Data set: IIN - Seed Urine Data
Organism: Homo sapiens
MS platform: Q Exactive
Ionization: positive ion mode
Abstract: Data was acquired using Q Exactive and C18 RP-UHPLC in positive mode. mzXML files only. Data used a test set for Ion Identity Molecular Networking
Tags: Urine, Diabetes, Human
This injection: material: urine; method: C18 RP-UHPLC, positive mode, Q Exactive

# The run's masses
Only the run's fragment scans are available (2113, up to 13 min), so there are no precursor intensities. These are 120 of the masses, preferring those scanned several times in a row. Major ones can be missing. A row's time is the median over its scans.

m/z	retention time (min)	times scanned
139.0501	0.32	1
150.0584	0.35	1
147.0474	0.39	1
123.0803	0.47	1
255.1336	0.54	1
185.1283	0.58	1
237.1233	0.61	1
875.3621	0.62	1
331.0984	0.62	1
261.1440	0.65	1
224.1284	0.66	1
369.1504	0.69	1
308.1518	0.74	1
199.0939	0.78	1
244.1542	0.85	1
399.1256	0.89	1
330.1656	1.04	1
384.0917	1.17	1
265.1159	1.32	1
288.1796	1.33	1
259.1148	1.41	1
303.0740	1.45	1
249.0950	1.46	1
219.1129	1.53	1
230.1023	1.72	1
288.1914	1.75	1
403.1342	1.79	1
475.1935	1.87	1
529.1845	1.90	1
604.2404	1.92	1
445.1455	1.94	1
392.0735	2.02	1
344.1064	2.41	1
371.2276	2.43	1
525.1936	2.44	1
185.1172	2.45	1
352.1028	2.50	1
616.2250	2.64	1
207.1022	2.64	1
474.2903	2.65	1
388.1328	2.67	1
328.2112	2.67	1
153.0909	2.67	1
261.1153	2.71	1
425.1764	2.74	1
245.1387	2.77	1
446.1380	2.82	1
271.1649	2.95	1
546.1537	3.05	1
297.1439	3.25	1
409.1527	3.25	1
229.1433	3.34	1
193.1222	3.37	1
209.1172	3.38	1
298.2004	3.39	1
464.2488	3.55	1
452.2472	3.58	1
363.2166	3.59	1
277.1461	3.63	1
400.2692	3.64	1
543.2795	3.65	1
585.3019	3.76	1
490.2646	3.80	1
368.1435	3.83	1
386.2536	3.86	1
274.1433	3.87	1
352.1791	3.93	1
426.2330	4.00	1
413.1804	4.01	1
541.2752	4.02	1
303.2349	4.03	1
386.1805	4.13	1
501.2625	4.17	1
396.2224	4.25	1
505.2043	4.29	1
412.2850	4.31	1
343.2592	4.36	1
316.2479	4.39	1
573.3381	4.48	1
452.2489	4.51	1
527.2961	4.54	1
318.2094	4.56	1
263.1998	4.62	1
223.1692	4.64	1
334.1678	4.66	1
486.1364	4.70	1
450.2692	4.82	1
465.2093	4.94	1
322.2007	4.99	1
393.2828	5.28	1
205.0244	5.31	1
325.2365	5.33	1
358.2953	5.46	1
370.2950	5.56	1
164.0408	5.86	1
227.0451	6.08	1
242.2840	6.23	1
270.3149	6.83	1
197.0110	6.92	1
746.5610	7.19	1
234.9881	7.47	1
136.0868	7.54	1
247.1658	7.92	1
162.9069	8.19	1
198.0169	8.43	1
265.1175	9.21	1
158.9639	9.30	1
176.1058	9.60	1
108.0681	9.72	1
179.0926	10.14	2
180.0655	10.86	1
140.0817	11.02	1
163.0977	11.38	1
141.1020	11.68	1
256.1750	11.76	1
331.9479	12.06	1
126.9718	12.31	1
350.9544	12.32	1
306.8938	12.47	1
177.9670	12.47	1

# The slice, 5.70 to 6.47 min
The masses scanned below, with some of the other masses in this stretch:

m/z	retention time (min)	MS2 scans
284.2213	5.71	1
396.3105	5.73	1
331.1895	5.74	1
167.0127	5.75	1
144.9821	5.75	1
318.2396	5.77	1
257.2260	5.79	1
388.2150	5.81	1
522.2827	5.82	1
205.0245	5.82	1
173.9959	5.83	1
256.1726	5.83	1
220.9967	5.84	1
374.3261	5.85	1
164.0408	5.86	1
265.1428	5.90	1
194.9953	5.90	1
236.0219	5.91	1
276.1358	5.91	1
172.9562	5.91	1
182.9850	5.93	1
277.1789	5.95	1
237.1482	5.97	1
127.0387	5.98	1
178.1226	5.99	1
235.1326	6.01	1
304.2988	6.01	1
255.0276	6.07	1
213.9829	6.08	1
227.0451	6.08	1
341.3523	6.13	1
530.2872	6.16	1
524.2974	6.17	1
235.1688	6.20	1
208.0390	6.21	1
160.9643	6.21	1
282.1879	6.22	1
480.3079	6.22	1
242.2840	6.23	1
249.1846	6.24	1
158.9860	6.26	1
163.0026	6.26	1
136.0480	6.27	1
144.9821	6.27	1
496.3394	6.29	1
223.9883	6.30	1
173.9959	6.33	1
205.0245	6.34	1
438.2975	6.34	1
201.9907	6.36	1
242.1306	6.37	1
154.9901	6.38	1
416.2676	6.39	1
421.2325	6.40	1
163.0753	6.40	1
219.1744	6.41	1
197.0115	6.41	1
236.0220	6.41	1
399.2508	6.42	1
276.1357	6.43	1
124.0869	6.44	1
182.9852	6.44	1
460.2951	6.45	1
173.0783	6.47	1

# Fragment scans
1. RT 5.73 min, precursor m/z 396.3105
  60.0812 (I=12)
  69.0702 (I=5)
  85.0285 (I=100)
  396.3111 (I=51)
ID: The ion is C23H42NO4+. Likely class: Fatty Acyls.
Peak assignments: 396.3111: precursor; 85.0285: C4H5O2+; 69.0702: C5H9+; 60.0812: C3H10N+

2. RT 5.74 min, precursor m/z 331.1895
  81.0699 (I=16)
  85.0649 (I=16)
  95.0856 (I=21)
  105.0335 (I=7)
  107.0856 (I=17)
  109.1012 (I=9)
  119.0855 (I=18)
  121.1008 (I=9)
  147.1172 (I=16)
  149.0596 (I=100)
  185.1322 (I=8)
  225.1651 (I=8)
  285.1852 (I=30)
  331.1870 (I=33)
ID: The ion is C20H27O4+.
Peak assignments: 331.1870: precursor; 285.1852: C19H25O2+ (CH2O2 lost); 185.1322: C14H17+; 149.0596: C9H9O2+; 147.1172: C11H15+; 121.1008: C9H13+; 119.0855: C9H11+; 109.1012: C8H13+; 107.0856: C8H11+; 105.0335: C7H5O+; 95.0856: C7H11+; 85.0649: C5H9O+; 81.0699: C6H9+

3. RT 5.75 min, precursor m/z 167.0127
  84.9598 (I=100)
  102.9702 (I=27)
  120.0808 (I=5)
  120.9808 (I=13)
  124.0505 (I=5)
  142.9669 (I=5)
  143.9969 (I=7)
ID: Likely inorganic or metal-containing ion.

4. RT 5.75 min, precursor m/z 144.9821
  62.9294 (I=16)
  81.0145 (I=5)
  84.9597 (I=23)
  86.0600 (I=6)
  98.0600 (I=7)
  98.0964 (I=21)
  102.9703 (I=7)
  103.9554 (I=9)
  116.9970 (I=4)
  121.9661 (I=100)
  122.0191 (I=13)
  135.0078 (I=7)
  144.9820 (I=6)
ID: Likely inorganic or metal-containing ion.

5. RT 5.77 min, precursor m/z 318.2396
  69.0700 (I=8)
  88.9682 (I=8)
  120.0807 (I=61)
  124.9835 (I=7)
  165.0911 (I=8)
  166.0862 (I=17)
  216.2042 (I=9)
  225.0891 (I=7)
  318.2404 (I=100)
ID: By mass alone: 69.0700 C5H9+. No confident formula. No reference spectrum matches.

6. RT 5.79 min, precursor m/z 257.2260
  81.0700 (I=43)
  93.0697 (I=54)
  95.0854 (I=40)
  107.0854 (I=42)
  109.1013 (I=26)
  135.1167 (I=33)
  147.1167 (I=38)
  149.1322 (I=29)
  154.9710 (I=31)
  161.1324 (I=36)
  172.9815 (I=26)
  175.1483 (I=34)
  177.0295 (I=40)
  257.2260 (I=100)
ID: The ion is C19H29+.
Peak assignments: 257.2260: precursor; 175.1483: C13H19+ (C6H10 lost); 161.1324: C12H17+ (C7H12 lost); 149.1322: C11H17+; 147.1167: C11H15+; 135.1167: C10H15+; 109.1013: C8H13+; 107.0854: C8H11+; 95.0854: C7H11+; 93.0697: C7H9+; 81.0700: C6H9+

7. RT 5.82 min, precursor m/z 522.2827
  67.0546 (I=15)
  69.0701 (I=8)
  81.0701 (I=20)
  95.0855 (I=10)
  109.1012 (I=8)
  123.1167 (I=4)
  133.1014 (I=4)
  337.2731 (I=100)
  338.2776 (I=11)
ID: The ion is C24H45NO9P+. Likely class: Glycerophospholipids.
Peak assignments: 337.2731: C21H37O3+; 133.1014: C10H13+; 123.1167: C9H15+; 109.1012: C8H13+; 95.0855: C7H11+; 81.0701: C6H9+; 69.0701: C5H9+; 67.0546: C5H7+

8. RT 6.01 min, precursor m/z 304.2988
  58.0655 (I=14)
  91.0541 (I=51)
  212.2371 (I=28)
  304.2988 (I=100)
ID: [M]+ of C21H38N: Benzododecinium, CCCCCCCCCCCC[N+](C)(C)Cc1ccccc1, or an isomer much like it. Likely class: Benzene and substituted derivatives.
Peak assignments: 304.2988: precursor; 212.2371: C14H30N+ (C7H8 lost); 91.0541: C7H7+; 58.0655: C3H8N+

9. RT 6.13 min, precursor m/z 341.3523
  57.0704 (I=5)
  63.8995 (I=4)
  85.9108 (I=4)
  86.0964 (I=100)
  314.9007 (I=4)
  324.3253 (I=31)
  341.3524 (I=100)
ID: Ion C21H45N2O+, likely [M+H]+ of C21H44N2O; structure open.
Peak assignments: 341.3524: precursor; 324.3253: C21H42NO+ (NH3 lost); 86.0964: C5H12N+; 57.0704: C4H9+

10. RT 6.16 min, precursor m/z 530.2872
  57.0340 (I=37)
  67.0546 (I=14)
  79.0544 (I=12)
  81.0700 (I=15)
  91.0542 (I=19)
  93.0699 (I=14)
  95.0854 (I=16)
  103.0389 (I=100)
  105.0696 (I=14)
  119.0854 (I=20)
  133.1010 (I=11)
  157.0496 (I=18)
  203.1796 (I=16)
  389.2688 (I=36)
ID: The ion is C26H45NO8P+. Likely class: Glycerophospholipids.
Peak assignments: 389.2688: C24H37O4+; 203.1796: C15H23+; 157.0496: C7H9O4+; 133.1010: C10H13+; 119.0854: C9H11+; 105.0696: C8H9+; 103.0389: C4H7O3+; 95.0854: C7H11+; 93.0699: C7H9+; 91.0542: C7H7+; 81.0700: C6H9+; 79.0544: C6H7+; 67.0546: C5H7+; 57.0340: C3H5O+

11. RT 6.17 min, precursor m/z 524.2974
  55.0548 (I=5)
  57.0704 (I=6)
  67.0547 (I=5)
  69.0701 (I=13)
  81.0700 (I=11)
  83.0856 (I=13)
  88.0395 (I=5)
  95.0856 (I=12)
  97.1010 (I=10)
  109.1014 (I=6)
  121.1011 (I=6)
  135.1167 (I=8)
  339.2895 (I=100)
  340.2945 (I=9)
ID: The ion is C24H47NO9P+. Likely class: Glycerophospholipids.
Peak assignments: 339.2895: C21H39O3+; 135.1167: C10H15+; 121.1011: C9H13+; 109.1014: C8H13+; 97.1010: C7H13+; 95.0856: C7H11+; 88.0395: C3H6NO2+; 83.0856: C6H11+; 81.0700: C6H9+; 69.0701: C5H9+; 67.0547: C5H7+; 57.0704: C4H9+; 55.0548: C4H7+

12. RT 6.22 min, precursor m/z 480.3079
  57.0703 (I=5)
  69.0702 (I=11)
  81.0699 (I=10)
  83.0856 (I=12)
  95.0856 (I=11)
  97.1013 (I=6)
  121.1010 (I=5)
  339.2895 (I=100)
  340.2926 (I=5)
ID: Level 3: LPE 18:1 | C23H46NO7P | [M+H]+.
Peak assignments: 339.2895: C21H39O3+; 121.1010: C9H13+; 97.1013: C7H13+; 95.0856: C7H11+; 83.0856: C6H11+; 81.0699: C6H9+; 69.0702: C5H9+; 57.0703: C4H9+

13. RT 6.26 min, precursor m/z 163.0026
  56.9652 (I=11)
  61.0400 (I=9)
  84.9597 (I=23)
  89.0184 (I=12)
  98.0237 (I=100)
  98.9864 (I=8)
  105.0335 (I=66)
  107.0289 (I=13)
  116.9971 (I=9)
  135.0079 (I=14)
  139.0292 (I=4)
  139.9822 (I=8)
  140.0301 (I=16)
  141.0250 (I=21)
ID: Neutral losses: CO to 135.0079. By mass alone: 98.0237 C4H4NO2+. No confident formula. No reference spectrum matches.

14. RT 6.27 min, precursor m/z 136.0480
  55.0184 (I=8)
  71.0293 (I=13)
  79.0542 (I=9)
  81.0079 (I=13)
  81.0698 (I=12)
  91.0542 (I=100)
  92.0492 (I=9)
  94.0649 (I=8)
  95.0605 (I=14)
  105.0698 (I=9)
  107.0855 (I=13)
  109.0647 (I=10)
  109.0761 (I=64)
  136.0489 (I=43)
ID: By mass alone: 81.0698 C6H9+, 55.0184 C3H3O+. No confident formula. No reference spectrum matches.

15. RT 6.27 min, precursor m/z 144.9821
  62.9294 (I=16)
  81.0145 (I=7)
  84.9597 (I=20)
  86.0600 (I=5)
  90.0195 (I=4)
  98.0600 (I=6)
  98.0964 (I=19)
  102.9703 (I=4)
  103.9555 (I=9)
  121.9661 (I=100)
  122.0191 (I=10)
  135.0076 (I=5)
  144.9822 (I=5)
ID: Likely inorganic or metal-containing ion.

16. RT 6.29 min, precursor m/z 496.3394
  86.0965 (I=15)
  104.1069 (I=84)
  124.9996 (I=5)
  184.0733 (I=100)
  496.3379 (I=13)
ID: lysophosphatidylcholine; LPC 16:0; C24H50NO7P; [M+H]+.
Peak assignments: 496.3379: precursor; 184.0733: C5H15NO4P+; 124.9996: C2H6O4P+; 104.1069: C5H14NO+; 86.0965: C5H12N+

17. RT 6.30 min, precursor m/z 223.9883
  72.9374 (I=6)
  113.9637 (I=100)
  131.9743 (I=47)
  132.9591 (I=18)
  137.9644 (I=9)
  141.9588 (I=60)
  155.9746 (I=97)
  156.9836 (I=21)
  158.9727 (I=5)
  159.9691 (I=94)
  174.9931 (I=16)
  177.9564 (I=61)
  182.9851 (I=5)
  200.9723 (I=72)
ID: Likely inorganic or metal-containing ion.

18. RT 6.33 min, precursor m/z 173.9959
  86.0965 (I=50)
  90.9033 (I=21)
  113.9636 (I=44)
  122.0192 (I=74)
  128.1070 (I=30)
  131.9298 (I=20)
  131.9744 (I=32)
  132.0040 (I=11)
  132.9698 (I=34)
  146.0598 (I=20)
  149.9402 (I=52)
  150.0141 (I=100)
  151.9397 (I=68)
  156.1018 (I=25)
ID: No confident formula. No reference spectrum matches.

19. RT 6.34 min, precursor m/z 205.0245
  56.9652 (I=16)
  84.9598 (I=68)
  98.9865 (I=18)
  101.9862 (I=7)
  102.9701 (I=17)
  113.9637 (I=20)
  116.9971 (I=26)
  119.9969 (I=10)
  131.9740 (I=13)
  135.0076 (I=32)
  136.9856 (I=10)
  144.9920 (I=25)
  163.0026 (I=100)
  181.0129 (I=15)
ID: Likely inorganic or metal-containing ion.

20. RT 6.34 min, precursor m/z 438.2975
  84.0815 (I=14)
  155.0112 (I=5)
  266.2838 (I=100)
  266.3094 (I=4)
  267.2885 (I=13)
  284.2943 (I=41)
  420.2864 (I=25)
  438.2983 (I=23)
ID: [M+H]+ of LPE O-16:1, C21H44NO6P; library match, given at the level the spectrum supports. (ether lysophosphatidylethanolamine).
Peak assignments: 438.2983: precursor; 420.2864: C21H43NO5P+ (H2O lost); 284.2943: C18H38NO+; 266.2838: C18H36N+; 155.0112: C3H8O5P+; 84.0815: C5H10N+

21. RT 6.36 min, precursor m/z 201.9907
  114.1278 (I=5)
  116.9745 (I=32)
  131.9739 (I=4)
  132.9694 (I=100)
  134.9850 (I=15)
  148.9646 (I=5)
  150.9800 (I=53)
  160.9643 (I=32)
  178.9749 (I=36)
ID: Likely inorganic or metal-containing ion.

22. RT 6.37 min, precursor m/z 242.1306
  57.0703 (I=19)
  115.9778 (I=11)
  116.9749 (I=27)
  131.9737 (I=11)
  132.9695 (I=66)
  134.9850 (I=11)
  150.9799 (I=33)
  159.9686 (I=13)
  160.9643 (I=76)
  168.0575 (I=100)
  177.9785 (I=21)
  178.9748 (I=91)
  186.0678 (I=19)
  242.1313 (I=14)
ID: [M+H]+ of C13H20ClNO; a weak lead is threo-Dihydrobupropion, CC(NC(C)(C)C)C(O)c1cccc(Cl)c1 or something close to it. Much of the strong signal is not assigned to this ion.

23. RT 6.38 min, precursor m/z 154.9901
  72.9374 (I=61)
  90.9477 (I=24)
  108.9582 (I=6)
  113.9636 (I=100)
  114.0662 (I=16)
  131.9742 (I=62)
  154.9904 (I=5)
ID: Likely inorganic or metal-containing ion.

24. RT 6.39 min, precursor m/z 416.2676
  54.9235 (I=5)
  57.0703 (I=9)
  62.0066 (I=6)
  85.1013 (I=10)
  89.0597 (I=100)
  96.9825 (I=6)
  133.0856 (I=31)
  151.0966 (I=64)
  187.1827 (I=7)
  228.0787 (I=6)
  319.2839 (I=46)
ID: [M+NH4]+ of C18H38O7S; a weak lead is 2-[2-(2-dodecoxyethoxy)ethoxy]ethyl hydrogen sulfate, CCCCCCCCCCCCOCCOCCOCCOS(=O)(=O)O or something close to it. Likely class: Organic sulfuric acids and derivatives.
Peak assignments: 319.2839: C18H39O4+ (H3NO3S lost); 151.0966: C6H15O4+; 133.0856: C6H13O3+; 89.0597: C4H9O2+; 85.1013: C6H13+; 57.0703: C4H9+

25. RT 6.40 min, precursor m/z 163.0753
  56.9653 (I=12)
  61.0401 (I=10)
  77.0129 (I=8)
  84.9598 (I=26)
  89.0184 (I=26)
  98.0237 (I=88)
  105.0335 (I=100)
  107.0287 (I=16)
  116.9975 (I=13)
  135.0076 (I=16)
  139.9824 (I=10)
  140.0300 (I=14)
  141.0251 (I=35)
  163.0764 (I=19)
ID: The ion is C10H11O2+. Much of the strong signal is not assigned to this ion.

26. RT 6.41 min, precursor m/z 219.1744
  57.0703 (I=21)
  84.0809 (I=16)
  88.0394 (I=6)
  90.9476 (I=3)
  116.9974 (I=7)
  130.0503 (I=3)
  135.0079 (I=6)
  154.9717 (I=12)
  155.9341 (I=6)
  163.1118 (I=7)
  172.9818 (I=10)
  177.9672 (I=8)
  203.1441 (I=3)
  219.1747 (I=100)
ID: Neutral losses: C4H8 to 163.1118. By mass alone: 163.1118 C11H15O+, 57.0703 C4H9+. No confident formula. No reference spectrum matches.

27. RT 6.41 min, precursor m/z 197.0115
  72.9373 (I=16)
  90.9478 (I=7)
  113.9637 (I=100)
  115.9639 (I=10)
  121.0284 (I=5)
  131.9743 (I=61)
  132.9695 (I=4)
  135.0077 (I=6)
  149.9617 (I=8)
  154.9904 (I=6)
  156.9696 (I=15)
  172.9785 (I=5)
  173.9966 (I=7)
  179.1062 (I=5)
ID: Likely inorganic or metal-containing ion.

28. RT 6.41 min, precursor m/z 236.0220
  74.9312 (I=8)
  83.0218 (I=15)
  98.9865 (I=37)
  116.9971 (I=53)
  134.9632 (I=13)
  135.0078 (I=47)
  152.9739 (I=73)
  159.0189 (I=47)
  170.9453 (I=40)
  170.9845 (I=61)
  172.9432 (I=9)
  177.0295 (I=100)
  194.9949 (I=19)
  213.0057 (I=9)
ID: Reads as calcium adduct ion (CaC7H8N4O3+).

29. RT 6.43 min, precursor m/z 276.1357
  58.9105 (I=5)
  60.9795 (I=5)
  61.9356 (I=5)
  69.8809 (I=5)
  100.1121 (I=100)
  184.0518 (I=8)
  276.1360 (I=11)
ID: By mass alone: 100.1121 C6H14N+. Formula candidates: C12H23NO4P+, score 0.16. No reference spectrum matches.

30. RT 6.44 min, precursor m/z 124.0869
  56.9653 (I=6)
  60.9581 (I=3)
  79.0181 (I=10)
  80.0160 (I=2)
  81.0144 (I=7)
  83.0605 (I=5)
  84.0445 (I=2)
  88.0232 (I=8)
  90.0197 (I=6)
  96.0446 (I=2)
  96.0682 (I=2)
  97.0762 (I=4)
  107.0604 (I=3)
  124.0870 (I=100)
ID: Best ion formula, uncertain: C6H10N3+.

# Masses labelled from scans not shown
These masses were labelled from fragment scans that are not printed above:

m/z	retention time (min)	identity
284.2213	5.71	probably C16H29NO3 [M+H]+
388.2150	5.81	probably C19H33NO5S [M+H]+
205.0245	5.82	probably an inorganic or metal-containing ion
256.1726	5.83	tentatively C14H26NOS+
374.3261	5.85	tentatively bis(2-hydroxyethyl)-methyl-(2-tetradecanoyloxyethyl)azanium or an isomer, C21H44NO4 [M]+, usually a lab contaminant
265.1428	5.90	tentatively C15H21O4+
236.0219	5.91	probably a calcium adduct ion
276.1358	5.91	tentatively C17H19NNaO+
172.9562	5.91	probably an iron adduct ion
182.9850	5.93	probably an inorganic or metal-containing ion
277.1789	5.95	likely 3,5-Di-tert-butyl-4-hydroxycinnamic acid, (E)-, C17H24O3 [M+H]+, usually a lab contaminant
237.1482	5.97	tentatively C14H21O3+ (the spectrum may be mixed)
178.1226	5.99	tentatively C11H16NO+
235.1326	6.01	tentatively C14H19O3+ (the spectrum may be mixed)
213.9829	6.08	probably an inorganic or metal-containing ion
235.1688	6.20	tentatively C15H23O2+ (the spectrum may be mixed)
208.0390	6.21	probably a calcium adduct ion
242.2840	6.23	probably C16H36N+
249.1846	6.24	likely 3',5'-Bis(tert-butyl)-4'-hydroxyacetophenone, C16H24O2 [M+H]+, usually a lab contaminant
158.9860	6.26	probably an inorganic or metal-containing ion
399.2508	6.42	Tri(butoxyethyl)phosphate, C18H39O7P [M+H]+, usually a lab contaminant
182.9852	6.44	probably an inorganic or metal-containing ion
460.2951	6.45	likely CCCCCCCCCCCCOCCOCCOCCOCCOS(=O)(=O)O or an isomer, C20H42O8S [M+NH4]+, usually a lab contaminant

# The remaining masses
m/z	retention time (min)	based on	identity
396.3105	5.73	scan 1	C23H42NO4+
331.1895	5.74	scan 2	C20H27O4+
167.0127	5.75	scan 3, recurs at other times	probably an inorganic or metal-containing ion (perhaps background, or a peak's tail)
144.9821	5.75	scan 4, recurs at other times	probably an inorganic or metal-containing ion (perhaps background, or a peak's tail)
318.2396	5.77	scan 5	unknown
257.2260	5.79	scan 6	C19H29+
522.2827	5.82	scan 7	C24H45NO9P+
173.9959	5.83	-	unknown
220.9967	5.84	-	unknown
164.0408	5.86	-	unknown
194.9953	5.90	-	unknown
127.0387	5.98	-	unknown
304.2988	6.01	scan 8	Benzododecinium or an isomer, C21H38N [M]+, usually a lab contaminant
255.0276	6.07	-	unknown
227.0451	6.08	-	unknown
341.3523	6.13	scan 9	probably C21H44N2O [M+H]+
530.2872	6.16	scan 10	C26H45NO8P+
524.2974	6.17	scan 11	C24H47NO9P+
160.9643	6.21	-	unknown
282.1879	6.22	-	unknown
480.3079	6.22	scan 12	LPE 18:1, C23H46NO7P [M+H]+
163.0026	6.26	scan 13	unknown
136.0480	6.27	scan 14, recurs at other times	unknown (perhaps background, or a peak's tail)
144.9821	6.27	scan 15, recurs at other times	probably an inorganic or metal-containing ion (perhaps background, or a peak's tail)
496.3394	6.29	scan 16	LPC 16:0, C24H50NO7P [M+H]+
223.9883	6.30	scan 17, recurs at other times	probably an inorganic or metal-containing ion (perhaps background, or a peak's tail)
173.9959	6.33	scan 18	unknown
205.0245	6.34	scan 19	probably an inorganic or metal-containing ion
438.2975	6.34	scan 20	putatively LPE O-16:1, C21H44NO6P [M+H]+
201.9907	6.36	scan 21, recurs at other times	probably an inorganic or metal-containing ion (perhaps background, or a peak's tail)
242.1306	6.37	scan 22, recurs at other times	tentatively threo-Dihydrobupropion or an isomer, C13H20ClNO [M+H]+ (the spectrum may be mixed) (perhaps background, or a peak's tail)
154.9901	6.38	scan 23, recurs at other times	probably an inorganic or metal-containing ion (perhaps background, or a peak's tail)
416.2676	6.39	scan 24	tentatively 2-[2-(2-dodecoxyethoxy)ethoxy]ethyl hydrogen sulfate or an isomer, C18H38O7S [M+NH4]+, usually a lab contaminant
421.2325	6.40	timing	probably [M+Na]+ of the molecule that gives 399.2508 (Tri(butoxyethyl)phosphate), usually a lab contaminant
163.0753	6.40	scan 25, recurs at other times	probably C10H11O2+ (the spectrum may be mixed) (perhaps background, or a peak's tail)
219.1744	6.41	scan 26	unknown
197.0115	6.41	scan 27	probably an inorganic or metal-containing ion
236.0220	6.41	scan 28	probably a calcium adduct ion
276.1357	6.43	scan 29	unknown
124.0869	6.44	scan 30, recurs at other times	tentatively C6H10N3+ (perhaps background, or a peak's tail)
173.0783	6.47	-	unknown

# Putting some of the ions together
- At 6.42 min, 2 masses probably come from one molecule, Tri(butoxyethyl)phosphate (C18H39O7P), usually a lab contaminant: 399.2508 [M+H]+ and 421.2325 [M+Na]+.